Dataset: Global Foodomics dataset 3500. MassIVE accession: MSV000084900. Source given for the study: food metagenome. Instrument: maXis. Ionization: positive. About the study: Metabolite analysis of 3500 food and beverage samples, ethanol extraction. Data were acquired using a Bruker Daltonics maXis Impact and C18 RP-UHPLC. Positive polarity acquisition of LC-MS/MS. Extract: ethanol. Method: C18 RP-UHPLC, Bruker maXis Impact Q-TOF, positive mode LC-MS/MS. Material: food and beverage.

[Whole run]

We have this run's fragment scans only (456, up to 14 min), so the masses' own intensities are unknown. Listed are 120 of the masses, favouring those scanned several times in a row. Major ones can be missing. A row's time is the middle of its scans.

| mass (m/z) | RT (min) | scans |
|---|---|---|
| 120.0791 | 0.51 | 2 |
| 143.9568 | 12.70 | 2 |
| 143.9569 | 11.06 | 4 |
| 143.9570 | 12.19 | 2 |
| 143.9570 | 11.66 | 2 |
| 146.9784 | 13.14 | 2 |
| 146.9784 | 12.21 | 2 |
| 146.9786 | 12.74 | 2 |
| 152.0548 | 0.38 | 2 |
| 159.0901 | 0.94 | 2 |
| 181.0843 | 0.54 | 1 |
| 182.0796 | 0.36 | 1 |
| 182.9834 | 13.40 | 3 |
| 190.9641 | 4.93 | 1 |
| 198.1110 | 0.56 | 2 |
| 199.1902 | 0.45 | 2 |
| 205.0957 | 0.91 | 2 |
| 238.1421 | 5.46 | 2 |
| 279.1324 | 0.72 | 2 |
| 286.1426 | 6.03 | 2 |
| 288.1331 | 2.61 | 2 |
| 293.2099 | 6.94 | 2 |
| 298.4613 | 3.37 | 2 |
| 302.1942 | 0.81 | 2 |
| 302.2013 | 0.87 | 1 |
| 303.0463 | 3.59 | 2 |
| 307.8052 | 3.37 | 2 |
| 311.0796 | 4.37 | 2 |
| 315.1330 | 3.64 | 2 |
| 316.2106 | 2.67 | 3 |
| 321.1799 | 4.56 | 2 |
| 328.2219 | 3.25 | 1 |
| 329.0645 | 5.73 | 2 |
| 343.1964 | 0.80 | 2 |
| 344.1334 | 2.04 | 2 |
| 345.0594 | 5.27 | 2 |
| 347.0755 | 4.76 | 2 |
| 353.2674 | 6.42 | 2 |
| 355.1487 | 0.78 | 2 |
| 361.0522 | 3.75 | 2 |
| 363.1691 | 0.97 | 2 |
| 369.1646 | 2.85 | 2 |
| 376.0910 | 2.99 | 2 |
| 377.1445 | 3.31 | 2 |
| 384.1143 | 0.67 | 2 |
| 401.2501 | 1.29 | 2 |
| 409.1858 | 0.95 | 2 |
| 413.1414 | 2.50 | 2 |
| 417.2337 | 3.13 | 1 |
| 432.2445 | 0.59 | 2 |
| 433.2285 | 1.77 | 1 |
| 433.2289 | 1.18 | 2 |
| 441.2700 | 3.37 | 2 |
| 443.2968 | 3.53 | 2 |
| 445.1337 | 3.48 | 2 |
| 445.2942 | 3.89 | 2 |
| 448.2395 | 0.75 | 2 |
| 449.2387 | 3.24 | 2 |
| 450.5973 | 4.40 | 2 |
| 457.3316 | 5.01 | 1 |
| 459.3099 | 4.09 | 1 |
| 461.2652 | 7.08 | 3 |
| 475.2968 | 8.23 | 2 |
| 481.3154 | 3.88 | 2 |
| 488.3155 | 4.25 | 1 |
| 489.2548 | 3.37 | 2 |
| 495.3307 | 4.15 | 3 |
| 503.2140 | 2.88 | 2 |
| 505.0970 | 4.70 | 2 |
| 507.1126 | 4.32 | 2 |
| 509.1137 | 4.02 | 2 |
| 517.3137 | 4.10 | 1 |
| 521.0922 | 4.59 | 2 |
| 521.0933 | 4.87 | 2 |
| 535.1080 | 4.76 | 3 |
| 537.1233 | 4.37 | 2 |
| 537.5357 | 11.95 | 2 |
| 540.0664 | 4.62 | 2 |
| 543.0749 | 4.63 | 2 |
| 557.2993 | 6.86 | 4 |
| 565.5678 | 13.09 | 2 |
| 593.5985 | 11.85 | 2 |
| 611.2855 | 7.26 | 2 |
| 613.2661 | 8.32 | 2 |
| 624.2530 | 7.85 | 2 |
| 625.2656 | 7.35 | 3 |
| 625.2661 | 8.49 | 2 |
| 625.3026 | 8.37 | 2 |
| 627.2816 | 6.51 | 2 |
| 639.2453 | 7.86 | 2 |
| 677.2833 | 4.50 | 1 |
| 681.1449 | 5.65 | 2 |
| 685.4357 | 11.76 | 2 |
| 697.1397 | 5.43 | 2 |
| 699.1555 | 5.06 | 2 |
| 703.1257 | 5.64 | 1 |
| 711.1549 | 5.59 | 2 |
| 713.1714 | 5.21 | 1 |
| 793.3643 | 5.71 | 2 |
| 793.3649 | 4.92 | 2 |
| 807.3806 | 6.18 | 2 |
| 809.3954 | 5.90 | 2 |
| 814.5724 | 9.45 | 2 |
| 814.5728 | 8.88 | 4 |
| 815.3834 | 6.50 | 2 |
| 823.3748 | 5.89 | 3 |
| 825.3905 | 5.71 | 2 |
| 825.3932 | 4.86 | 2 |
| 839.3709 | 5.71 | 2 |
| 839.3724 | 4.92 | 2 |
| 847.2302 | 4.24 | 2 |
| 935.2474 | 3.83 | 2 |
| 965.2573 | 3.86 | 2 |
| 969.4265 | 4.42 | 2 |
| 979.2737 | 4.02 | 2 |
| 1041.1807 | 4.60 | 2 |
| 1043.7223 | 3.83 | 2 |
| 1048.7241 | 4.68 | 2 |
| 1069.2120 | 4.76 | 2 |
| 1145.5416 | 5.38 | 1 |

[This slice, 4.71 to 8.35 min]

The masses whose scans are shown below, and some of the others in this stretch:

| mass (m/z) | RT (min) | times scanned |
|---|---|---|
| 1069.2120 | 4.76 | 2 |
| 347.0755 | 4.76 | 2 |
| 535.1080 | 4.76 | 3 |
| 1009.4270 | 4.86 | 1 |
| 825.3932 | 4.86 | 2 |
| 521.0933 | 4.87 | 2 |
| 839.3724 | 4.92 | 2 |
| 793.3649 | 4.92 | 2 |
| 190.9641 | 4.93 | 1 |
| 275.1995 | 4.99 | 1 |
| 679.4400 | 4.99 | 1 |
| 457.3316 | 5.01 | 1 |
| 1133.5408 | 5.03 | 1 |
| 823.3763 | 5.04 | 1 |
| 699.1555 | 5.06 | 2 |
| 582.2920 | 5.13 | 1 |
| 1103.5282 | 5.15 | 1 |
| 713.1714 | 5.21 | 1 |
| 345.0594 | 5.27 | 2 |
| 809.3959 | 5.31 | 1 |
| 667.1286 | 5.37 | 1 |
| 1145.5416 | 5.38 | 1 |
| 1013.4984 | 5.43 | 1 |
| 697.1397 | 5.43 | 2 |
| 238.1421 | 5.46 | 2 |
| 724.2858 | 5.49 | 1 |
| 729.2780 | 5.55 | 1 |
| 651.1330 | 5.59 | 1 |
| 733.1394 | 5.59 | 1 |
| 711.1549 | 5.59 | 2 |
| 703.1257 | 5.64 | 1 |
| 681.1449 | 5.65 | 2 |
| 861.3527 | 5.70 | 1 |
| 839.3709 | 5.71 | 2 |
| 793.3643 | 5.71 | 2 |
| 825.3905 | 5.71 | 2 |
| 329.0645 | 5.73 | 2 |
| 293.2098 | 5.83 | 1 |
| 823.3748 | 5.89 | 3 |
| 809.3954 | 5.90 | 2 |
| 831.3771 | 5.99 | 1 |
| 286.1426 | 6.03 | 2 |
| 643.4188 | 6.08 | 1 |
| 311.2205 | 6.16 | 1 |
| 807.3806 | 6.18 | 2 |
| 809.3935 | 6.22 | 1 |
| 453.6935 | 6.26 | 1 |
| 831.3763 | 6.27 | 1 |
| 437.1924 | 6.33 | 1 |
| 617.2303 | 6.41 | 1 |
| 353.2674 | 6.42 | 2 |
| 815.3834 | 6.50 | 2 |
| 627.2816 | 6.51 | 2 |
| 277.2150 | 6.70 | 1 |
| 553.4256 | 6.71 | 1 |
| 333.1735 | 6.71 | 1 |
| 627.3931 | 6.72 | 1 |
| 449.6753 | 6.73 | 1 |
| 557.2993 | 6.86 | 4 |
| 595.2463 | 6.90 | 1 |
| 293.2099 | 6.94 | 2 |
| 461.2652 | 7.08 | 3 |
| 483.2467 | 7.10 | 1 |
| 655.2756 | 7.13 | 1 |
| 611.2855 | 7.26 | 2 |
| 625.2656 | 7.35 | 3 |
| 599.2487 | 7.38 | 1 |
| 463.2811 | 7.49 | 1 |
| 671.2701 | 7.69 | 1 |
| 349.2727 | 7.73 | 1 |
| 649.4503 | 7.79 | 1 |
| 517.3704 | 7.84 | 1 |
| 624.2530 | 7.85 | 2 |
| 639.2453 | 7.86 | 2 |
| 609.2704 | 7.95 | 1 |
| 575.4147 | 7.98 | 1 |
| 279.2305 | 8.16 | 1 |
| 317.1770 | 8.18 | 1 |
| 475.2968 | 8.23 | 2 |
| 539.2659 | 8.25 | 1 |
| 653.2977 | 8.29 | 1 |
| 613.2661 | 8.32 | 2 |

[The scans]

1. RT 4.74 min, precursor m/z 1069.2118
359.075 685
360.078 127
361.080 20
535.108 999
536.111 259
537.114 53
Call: The ion is C48H45O28+. Much of the strong signal is not assigned to this ion.

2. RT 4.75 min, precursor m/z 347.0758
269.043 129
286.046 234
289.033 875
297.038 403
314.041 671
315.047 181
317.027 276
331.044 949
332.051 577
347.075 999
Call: Neutral formula C17H14O8 ([M+H]+); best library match Axillarin, SMILES COc1c(O)cc2oc(-c3ccc(O)c(O)c3)c(OC)c(=O)c2c1O.
Fragment ions: 269.043: C15H9O5+ (loss of C2H6O3); 289.033: C14H9O7+ (loss of C3H6O); 297.038: C16H9O6+; 317.027: C15H9O8+ (loss of C2H6); 331.044: C16H11O8+ (loss of CH4); 347.075: precursor

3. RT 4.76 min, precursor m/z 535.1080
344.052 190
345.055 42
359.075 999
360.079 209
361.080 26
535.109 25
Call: C24H23O14+; most likely C24H22O14 as [M+H]+. No structure assigned.

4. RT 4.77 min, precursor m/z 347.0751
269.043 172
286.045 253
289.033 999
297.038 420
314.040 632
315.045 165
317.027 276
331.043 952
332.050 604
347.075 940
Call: [M+H]+ of Axillarin (C17H14O8); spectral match. COc1c(O)cc2oc(-c3ccc(O)c(O)c3)c(OC)c(=O)c2c1O.
Fragment ions: 269.043: C15H9O5+ (loss of C2H6O3); 289.033: C14H9O7+ (loss of C3H6O); 297.038: C16H9O6+; 317.027: C15H9O8+ (loss of C2H6); 331.043: C16H11O8+ (loss of CH4); 347.075: precursor

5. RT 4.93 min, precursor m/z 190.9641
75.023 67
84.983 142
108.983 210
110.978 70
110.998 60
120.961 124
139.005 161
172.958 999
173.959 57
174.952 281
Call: C7H5Cl2O2+; most likely C7H4Cl2O2 as [M+H]+. No structure assigned. Much of the strong signal is not assigned to this ion.

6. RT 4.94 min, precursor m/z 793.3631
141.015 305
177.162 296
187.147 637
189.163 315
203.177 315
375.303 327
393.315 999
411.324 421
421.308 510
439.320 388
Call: Unassigned.

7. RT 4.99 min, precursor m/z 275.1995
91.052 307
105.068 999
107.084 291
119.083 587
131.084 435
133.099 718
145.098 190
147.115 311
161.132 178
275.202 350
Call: The ion is C18H27O2+. (p = 1.00).
Fragment ions: 91.052: C7H7+ (loss of C11H20O2); 105.068: C8H9+ (loss of C10H18O2); 107.084: C8H11+ (loss of C10H16O2); 119.083: C9H11+ (loss of C9H16O2); 131.084: C10H11+ (loss of C8H16O2); 133.099: C10H13+ (loss of C8H14O2); 145.098: C11H13+ (loss of C7H14O2); 147.115: C11H15+ (loss of C7H12O2); 161.132: C12H17+ (loss of C6H10O2)

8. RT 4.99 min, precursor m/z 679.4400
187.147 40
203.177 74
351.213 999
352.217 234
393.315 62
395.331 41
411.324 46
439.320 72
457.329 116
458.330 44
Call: Tentative formulas, best first: C38H63O10+ 0.20.

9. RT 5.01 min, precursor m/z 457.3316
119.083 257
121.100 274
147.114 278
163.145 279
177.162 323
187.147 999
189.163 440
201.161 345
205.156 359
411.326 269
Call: The ion is C29H45O4+. (p = 1.00).
Fragment ions: 119.083: C9H11+; 121.100: C9H13+; 147.114: C11H15+; 163.145: C12H19+; 177.162: C13H21+; 187.147: C14H19+; 189.163: C14H21+; 201.161: C15H21+; 205.156: C14H21O+; 411.326: C28H43O2+ (loss of CH2O2)

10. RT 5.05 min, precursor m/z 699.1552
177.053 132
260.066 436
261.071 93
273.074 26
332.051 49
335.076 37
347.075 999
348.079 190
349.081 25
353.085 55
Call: The ion is C33H31O17+. (p = 0.94).
Fragment ions: 177.053: C10H9O3+

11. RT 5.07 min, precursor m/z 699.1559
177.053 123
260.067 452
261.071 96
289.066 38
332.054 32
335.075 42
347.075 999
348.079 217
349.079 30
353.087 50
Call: The ion is C33H31O17+. (p = 0.94).
Fragment ions: 177.053: C10H9O3+

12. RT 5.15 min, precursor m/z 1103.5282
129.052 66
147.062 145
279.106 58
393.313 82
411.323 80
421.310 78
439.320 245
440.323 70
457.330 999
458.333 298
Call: The ion is C53H83O24+. (p = 0.95).
Fragment ions: 129.052: C6H9O3+; 147.062: C6H11O4+; 279.106: C11H19O8+; 411.323: C28H43O2+; 421.310: C22H45O7+; 457.330: C29H45O4+

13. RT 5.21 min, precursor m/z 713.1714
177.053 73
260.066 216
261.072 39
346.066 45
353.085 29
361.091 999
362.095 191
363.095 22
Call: Tentative formulas, best first: C34H33O17+ 0.18; C31H37O17S+ 0.15.

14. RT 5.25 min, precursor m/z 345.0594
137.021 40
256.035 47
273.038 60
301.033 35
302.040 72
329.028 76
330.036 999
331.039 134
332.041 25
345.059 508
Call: C17H13O8+; most likely C17H12O8 as [M+H]+. No structure assigned. (p = 0.95).
Fragment ions: 137.021: C7H5O3+; 273.038: C14H9O6+ (loss of C3H4O2); 329.028: C16H9O8+ (loss of CH4); 345.059: precursor

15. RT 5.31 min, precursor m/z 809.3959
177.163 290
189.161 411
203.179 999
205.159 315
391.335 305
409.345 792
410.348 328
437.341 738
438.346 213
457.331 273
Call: Ion formula probably C41H61O16+. (p = 0.69).
Possible structures for C41H60O16 [M+H]+ (probability): CC1(C)CCC2(C(=O)O)CCC3(C)C(=CCC4C5(C)CCC(OC6OC(C(=O)O)C7OC(O)(C(=O)O)C(OCC(=O)O)OC7C6O)C(C)(CO)C5CCC43C)C2C1 (in silico), p=13%; something else, p=87%
Fragment ions: 177.163: C13H21+; 189.161: C14H21+; 203.179: C15H23+; 205.159: C14H21O+; 409.345: C29H45O+; 457.331: C29H45O4+

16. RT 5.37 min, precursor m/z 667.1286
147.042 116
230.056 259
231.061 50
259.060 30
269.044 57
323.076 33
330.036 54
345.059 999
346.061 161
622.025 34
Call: Ion formula probably C32H27O16+. (p = 0.67).
Fragment ions: 147.042: C9H7O2+; 269.044: C15H9O5+

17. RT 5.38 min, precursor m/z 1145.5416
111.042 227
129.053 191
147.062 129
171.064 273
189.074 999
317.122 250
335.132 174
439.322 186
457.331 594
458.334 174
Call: C55H84O25, [M+H]+: CC(=O)OC1C(C)OC(OC(=O)C23CCC(C)(C)CC2C2=CCC4C5(C)CC(O)C(OC6OC(C(=O)O)C(O)C(O)C6O)C(C)(C(=O)O)C5CCC4(C)C2(C)CC3)C(OC2OC(C)C(O)C(O)C2O)C1OC1OCC(O)(CO)C1O or an isomer (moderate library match).
Fragment ions: 111.042: C6H7O2+; 129.053: C6H9O3+; 147.062: C6H11O4+; 171.064: C8H11O4+; 189.074: C8H13O5+; 317.122: C14H21O8+; 335.132: C14H23O9+; 439.322: C22H47O8+; 457.331: C29H45O4+

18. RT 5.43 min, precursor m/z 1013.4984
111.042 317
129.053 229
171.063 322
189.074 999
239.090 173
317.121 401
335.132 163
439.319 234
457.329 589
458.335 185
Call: The ion is C50H77O21+. (p = 0.97).
Fragment ions: 111.042: C6H7O2+; 129.053: C6H9O3+; 171.063: C8H11O4+; 189.074: C8H13O5+; 239.090: C12H15O5+; 317.121: C14H21O8+; 335.132: C14H23O9+; 457.329: C29H45O4+

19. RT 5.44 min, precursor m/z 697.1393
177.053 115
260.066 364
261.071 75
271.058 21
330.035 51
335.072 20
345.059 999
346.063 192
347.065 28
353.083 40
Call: The ion is C33H29O17+. (p = 0.94).
Fragment ions: 177.053: C10H9O3+; 353.083: C16H17O9+

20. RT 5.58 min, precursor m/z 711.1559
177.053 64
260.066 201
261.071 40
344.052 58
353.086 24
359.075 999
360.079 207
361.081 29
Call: Ion formula probably C34H31O17+. (p = 0.58).
Fragment ions: 177.053: C10H9O3+

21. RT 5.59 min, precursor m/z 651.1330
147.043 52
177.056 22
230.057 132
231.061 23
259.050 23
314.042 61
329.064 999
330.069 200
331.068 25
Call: Tentative formulas, best first: C32H27O15+ 0.33.

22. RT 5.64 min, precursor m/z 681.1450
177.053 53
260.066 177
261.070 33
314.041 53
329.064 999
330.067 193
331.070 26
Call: Ion formula probably C33H29O16+. (p = 0.74).
Fragment ions: 177.053: C10H9O3+

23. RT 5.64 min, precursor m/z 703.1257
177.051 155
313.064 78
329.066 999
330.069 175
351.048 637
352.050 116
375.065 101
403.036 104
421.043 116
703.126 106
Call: Ion formula probably C33H28NaO16+. Another ion of the same compound would help confirm this.

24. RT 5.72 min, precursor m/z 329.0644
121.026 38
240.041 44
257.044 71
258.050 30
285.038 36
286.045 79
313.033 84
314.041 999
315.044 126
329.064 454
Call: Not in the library, but it fragments like a known compound (COc1cc(O)c2c(O)c3c(c(O)c2c1)C(=O)C(C)=CC3=O) offset by +27.9949 = +CO. So [M+H]+ of C17H12O7. The link is tentative.

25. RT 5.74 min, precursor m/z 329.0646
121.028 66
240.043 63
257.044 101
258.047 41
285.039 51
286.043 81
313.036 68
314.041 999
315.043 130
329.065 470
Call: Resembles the [M+H]+ spectrum of Jaranol (COc1cc(O)c2c(=O)c(OC)c(-c3ccc(O)cc3)oc2c1, m/z 315.0863); the precursor differs by +O -H2. So [M+H]+ of C17H12O7. Suggests CH2 oxidized to a carbonyl. The link is tentative.
Fragment ions: 121.028: C7H5O2+; 257.044: C14H9O5+ (loss of C3H4O2); 285.039: C15H9O6+ (loss of C2H4O); 329.065: precursor

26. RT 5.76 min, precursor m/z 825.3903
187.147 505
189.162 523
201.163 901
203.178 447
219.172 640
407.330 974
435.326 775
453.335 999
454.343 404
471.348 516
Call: No confident match or formula.

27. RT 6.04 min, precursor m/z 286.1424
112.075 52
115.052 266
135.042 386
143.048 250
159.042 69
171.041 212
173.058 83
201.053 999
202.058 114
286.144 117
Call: Piperine, C17H19NO3, [M+H]+, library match (level 2). SMILES O=C(C=CC=Cc1ccc2c(c1)OCO2)N1CCCCC1.
Fragment ions: 112.075: C6H10NO+ from *C(=O)N1CCCCC1; 115.052: C9H7+ (loss of C8H13NO3); 135.042: C8H7O2+ (loss of C9H13NO); 143.048: C10H7O+ (loss of C7H13NO2); 159.042: C10H7O2+ (loss of C7H13NO); 171.041: C11H7O2+ (loss of C6H13NO); 173.058: C11H9O2+ from *C=CC=Cc1ccc2c(c1)OCO2; 201.053: C12H9O3+ from *C(=O)C=CC=Cc1ccc2c(c1)OCO2; 286.144: precursor

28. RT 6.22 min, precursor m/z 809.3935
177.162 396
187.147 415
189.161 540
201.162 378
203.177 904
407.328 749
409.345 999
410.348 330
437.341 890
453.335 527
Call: Ion formula probably C41H61O16+. (p = 0.69).
Possible structures for C41H60O16 [M+H]+ (probability): CC1(C)CCC2(C(=O)O)CCC3(C)C(=CCC4C5(C)CCC(OC6OC(C(=O)O)C7OC(O)(C(=O)O)C(OCC(=O)O)OC7C6O)C(C)(CO)C5CCC43C)C2C1 (in silico), p=13%; something else, p=87%
Fragment ions: 177.162: C13H21+; 187.147: C14H19+; 189.161: C14H21+; 201.162: C15H21+; 203.177: C15H23+; 409.345: C29H45O+

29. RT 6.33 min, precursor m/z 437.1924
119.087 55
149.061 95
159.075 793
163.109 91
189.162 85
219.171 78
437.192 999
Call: Ion formula probably C24H30NaO6+. This scan alone may not settle the call. (p = 0.75).
Fragment ions: 159.075: C9H12NaO+; 189.162: C14H21+; 437.192: precursor

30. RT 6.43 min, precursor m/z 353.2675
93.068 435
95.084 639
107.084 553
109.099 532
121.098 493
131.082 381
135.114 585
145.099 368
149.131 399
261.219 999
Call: The ion is C21H37O4+. (p = 1.00).
Fragment ions: 93.068: C7H9+; 95.084: C7H11+; 107.084: C8H11+; 109.099: C8H13+; 121.098: C9H13+; 131.082: C10H11+; 135.114: C10H15+; 145.099: C11H13+; 149.131: C11H17+; 261.219: C18H29O+ (loss of C3H8O3)

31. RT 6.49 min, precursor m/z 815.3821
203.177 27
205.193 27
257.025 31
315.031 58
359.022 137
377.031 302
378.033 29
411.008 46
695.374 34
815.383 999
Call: Tentatively Betavulgaroside II, CC1(C)CCC2(C(=O)O)CCC3(C)C(=CCC4C5(C)CCC(OC6OC(C(=O)O)C7OC(O)(C(=O)O)C(OCC(=O)O)OC7C6O)C(C)(C)C5CCC43C)C2C1 or a related isomer (C41H60O15, [M+Na]+). (p = 0.52).
Fragment ions: 203.177: C15H23+; 359.022: C13H11O12+

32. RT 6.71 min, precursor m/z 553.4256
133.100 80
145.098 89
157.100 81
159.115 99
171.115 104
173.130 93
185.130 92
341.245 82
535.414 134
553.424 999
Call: Ion formula probably C36H57O4+. (p = 0.69).
Fragment ions: 133.100: C10H13+; 145.098: C11H13+; 157.100: C12H13+; 159.115: C12H15+; 171.115: C13H15+; 173.130: C13H17+; 185.130: C14H17+; 341.245: C23H33O2+; 535.414: C36H55O3+ (loss of H2O); 553.424: precursor

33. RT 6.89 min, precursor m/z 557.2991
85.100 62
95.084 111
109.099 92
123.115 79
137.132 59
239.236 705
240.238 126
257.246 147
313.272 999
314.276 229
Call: Tentatively the lipid SQMG 16:0 (C25H48O11S, [M+H]+). (p = 0.66).
Fragment ions: 85.100: C6H13+; 95.084: C7H11+; 109.099: C8H13+; 123.115: C9H15+; 137.132: C10H17+; 239.236: C16H31O+; 257.246: C16H33O2+; 313.272: C19H37O3+

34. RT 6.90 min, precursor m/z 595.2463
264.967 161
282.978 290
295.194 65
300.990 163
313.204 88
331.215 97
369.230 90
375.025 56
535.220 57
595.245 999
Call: Neutral losses: C2H4O2 to 535.220.

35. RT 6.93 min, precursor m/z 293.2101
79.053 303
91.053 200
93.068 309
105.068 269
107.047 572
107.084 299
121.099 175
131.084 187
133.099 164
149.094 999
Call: C18H29O3+; most likely C18H28O3 as [M+H]+. No structure assigned. (p = 0.74).
Fragment ions: 79.053: C6H7+; 91.053: C7H7+; 93.068: C7H9+; 105.068: C8H9+ (loss of C10H20O3); 107.047: C7H7O+ (loss of C11H22O2); 107.084: C8H11+ (loss of C10H18O3); 121.099: C9H13+ (loss of C9H16O3); 131.084: C10H11+ (loss of C8H18O3); 133.099: C10H13+ (loss of C8H16O3); 149.094: C10H13O+ (loss of C8H16O2)

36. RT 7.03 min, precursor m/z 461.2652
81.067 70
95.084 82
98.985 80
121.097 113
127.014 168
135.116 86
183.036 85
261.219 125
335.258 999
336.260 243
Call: C23H42O7P+; most likely C23H41O7P as [M+H]+. No structure assigned. (p = 0.98).
Possible structures for C23H41O7P [M+H]+ (probability): CCC=CCC=CCC=CCCCCCCCC(=O)OCC(O)COP(=O)(O)OCC, p=44%; CCC=CCC=CCC=CCCCCCCCC(=O)OC(CO)COP(=O)(O)OCC (in silico), p=4%; something else, p=52%
Fragment ions: 95.084: C7H11+; 127.014: C2H8O4P+; 135.116: C10H15+; 261.219: C18H29O+; 335.258: C21H35O3+ (loss of C2H7O4P)

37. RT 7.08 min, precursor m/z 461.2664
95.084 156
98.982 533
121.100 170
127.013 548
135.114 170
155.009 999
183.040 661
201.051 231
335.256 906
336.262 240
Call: Tentatively CCC=CCC=CCC=CCCCCCCCC(=O)OCC(O)COP(=O)(O)OCC or a related isomer (C23H41O7P, [M+H]+). (p = 0.52).
Possible structures for C23H41O7P [M+H]+ (probability): CCC=CCC=CCC=CCCCCCCCC(=O)OCC(O)COP(=O)(O)OCC, p=43%; CCC=CCC=CCC=CCCCCCCCC(=O)OC(CO)COP(=O)(O)OCC (in silico), p=4%; something else, p=53%
Fragment ions: 95.084: C7H11+; 98.982: H4O4P+; 121.100: C9H13+; 127.013: C2H8O4P+; 135.114: C10H15+; 155.009: C3H8O5P+; 183.040: C5H12O5P+; 335.256: C21H35O3+ (loss of C2H7O4P)

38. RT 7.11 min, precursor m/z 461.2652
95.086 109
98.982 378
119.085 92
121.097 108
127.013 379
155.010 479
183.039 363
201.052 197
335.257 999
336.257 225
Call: C23H42O7P+; most likely C23H41O7P as [M+H]+. No structure assigned. (p = 0.99).
Possible structures for C23H41O7P [M+H]+ (probability): CCC=CCC=CCC=CCCCCCCCC(=O)OCC(O)COP(=O)(O)OCC, p=44%; CCC=CCC=CCC=CCCCCCCCC(=O)OC(CO)COP(=O)(O)OCC (in silico), p=4%; something else, p=52%
Fragment ions: 95.086: C7H11+; 98.982: H4O4P+; 119.085: C9H11+; 127.013: C2H8O4P+; 183.039: C5H12O5P+; 335.257: C21H35O3+ (loss of C2H7O4P)

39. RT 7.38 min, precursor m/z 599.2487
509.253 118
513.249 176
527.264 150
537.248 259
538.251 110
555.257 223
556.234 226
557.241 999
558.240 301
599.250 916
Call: Neutral losses: CO2 to 555.257, C3H2O3 to 513.249. Tentative formulas, best first: C38H35N2O5+ 0.14.

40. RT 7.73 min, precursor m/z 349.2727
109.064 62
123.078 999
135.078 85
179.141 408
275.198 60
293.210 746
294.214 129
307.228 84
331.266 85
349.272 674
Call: C22H37O3+; most likely C22H36O3 as [M+H]+. No structure assigned. (p = 0.80).
Possible structures for C22H36O3 [M+H]+ (probability): CCCC=Cc1oc(CCCCCCCCCCC(=O)O)c(C)c1C, p=24%; something else, p=76%
Fragment ions: 109.064: C7H9O+; 123.078: C8H11O+; 135.078: C9H11O+; 179.141: C12H19O+ (loss of C10H18O2); 275.198: C18H27O2+ (loss of C4H10O); 293.210: C18H29O3+ (loss of C4H8); 349.272: precursor

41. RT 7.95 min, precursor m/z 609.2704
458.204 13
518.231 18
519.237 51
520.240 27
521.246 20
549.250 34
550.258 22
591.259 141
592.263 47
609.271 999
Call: Neutral losses: H2O to 591.259, C2H4O2 to 549.250. Tentative formulas, best first: C40H37N2O4+ 0.16; C35H37N4O6+ 0.09.

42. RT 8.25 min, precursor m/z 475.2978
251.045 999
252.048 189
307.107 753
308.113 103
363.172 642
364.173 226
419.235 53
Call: C28H44O4P+; most likely C28H43O4P as [M+H]+. No structure assigned. (p = 0.90). Class: Organic phosphoric acids and derivatives.
Fragment ions: 307.107: C16H20O4P+ (loss of C12H24); 363.172: C20H28O4P+ (loss of C8H16); 419.235: C24H36O4P+ (loss of C4H8)

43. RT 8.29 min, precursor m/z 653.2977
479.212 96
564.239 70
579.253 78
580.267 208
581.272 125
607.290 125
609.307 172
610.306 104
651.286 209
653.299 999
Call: Neutral losses: CO2 to 609.307, CH2O2 to 607.290. Tentative formulas, best first: C29H49O16+ 0.53; C30H45N4O12+ 0.13. Top candidate: [M+H]+ of C29H48O16. Assuming C29H49O16+: assigned ions: 609.307 C28H49O14+, 607.290 C28H47O14+, 581.272 C26H45O14+, 579.253 C26H43O14+, 479.212 C21H35O12+.

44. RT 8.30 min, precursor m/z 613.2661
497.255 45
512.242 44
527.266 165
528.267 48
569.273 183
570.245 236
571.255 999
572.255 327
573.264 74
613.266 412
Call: Neutral losses: C2H2O to 571.255, CO2 to 569.273, C3H2O3 to 527.266.

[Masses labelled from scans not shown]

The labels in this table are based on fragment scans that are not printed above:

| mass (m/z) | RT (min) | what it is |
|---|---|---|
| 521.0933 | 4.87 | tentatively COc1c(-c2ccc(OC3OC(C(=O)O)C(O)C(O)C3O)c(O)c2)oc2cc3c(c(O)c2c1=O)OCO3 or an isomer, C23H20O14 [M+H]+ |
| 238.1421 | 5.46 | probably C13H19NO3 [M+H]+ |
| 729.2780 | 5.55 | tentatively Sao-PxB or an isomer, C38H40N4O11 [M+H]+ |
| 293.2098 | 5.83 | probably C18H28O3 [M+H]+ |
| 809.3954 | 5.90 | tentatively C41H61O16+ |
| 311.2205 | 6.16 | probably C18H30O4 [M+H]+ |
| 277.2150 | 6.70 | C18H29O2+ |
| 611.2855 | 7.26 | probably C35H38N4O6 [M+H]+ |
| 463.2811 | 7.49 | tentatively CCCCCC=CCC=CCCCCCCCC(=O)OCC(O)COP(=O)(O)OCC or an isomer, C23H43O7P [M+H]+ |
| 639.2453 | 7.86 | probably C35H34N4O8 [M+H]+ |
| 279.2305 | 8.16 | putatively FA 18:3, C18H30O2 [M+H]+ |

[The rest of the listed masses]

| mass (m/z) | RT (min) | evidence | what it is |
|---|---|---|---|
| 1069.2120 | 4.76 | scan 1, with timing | probably [2M+H]+ of the molecule that gives 535.1080 (C24H22O14) |
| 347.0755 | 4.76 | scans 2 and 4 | putatively Axillarin, C17H14O8 [M+H]+ |
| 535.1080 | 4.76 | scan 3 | probably C24H22O14 [M+H]+ |
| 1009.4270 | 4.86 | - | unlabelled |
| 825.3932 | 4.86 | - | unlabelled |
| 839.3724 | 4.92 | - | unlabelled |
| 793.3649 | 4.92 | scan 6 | unlabelled |
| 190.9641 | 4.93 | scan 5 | probably C7H4Cl2O2 [M+H]+ (the spectrum may be mixed) |
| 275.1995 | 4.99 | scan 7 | C18H27O2+ |
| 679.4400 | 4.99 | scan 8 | unlabelled |
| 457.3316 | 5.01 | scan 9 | C29H45O4+ |
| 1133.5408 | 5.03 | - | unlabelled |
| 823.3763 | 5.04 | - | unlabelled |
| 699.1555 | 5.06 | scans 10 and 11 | C33H31O17+ |
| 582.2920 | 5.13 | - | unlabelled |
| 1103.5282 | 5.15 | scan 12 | C53H83O24+ |
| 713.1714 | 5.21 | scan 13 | unlabelled |
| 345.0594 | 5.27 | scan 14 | probably C17H12O8 [M+H]+ |
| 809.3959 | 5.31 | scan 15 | tentatively C41H61O16+ |
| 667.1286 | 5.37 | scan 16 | tentatively C32H27O16+ |
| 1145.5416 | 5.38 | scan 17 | tentatively CC(=O)OC1C(C)OC(OC(=O)C23CCC(C)(C)CC2C2=CCC4C5(C)CC(O)C(OC6OC(C(=O)O)C(O)C(O)C6O)C(C)(C(=O)O)C5CCC4(C)C2(C)CC3)C(OC2OC(C)C(O)C(O)C2O)C1OC1OCC(O)(CO)C1O or an isomer, C55H84O25 [M+H]+ |
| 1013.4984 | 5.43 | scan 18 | C50H77O21+ |
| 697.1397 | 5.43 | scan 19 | C33H29O17+ |
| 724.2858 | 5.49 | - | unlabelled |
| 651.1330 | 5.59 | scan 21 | unlabelled |
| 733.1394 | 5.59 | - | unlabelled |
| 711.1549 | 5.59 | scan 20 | tentatively C34H31O17+ |
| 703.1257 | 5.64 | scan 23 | tentatively C33H28NaO16+ |
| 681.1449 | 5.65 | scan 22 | tentatively C33H29O16+ |
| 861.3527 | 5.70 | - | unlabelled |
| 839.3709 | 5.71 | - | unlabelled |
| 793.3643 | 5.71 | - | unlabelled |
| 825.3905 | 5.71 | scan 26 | unlabelled |
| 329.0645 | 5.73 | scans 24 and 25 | probably C17H12O7 [M+H]+ |
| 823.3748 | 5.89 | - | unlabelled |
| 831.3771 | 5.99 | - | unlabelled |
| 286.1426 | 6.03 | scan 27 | putatively Piperine, C17H19NO3 [M+H]+ |
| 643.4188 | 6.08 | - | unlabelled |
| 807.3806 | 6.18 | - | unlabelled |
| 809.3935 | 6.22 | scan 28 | tentatively C41H61O16+ |
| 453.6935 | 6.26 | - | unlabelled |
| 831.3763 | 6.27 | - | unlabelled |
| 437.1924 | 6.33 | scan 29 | tentatively C24H30NaO6+ |
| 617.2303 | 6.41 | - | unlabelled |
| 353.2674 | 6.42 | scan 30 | C21H37O4+ |
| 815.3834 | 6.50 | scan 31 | tentatively Betavulgaroside II or an isomer, C41H60O15 [M+Na]+ |
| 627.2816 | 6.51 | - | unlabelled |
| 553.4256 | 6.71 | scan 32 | tentatively C36H57O4+ |
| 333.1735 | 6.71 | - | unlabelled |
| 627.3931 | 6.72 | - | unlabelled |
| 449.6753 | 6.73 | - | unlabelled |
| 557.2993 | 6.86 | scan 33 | tentatively SQMG 16:0, C25H48O11S [M+H]+ |
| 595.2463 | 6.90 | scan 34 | unlabelled |
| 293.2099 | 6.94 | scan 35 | probably C18H28O3 [M+H]+ |
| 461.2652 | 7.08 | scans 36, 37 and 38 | tentatively CCC=CCC=CCC=CCCCCCCCC(=O)OCC(O)COP(=O)(O)OCC or an isomer, C23H41O7P [M+H]+ |
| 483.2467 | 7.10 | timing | probably [M+Na]+ of the molecule that gives 461.2652 (tentatively CCC=CCC=CCC=CCCCCCCCC(=O)OCC(O)COP(=O)(O)OCC or an isomer) |
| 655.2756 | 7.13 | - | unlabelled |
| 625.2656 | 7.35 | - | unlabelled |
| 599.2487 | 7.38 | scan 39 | unlabelled |
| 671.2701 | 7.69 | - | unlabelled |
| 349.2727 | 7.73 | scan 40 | probably C22H36O3 [M+H]+ |
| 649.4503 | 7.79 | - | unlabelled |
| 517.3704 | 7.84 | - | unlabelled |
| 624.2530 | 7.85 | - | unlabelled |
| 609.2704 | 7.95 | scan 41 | unlabelled |
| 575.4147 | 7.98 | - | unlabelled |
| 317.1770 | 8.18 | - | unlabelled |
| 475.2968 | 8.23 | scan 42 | probably C28H43O4P [M+H]+ |
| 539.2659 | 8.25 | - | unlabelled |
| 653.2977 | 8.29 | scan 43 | unlabelled |
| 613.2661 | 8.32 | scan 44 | unlabelled |

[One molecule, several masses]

- At 4.76 min, 2 masses probably come from one molecule, C24H22O14: 535.1080 [M+H]+ and 1069.2120 [2M+H]+.
- At 7.08 min, 2 masses probably come from one molecule, tentatively CCC=CCC=CCC=CCCCCCCCC(=O)OCC(O)COP(=O)(O)OCC or an isomer (C23H41O7P): 461.2652 [M+H]+ and 483.2467 [M+Na]+.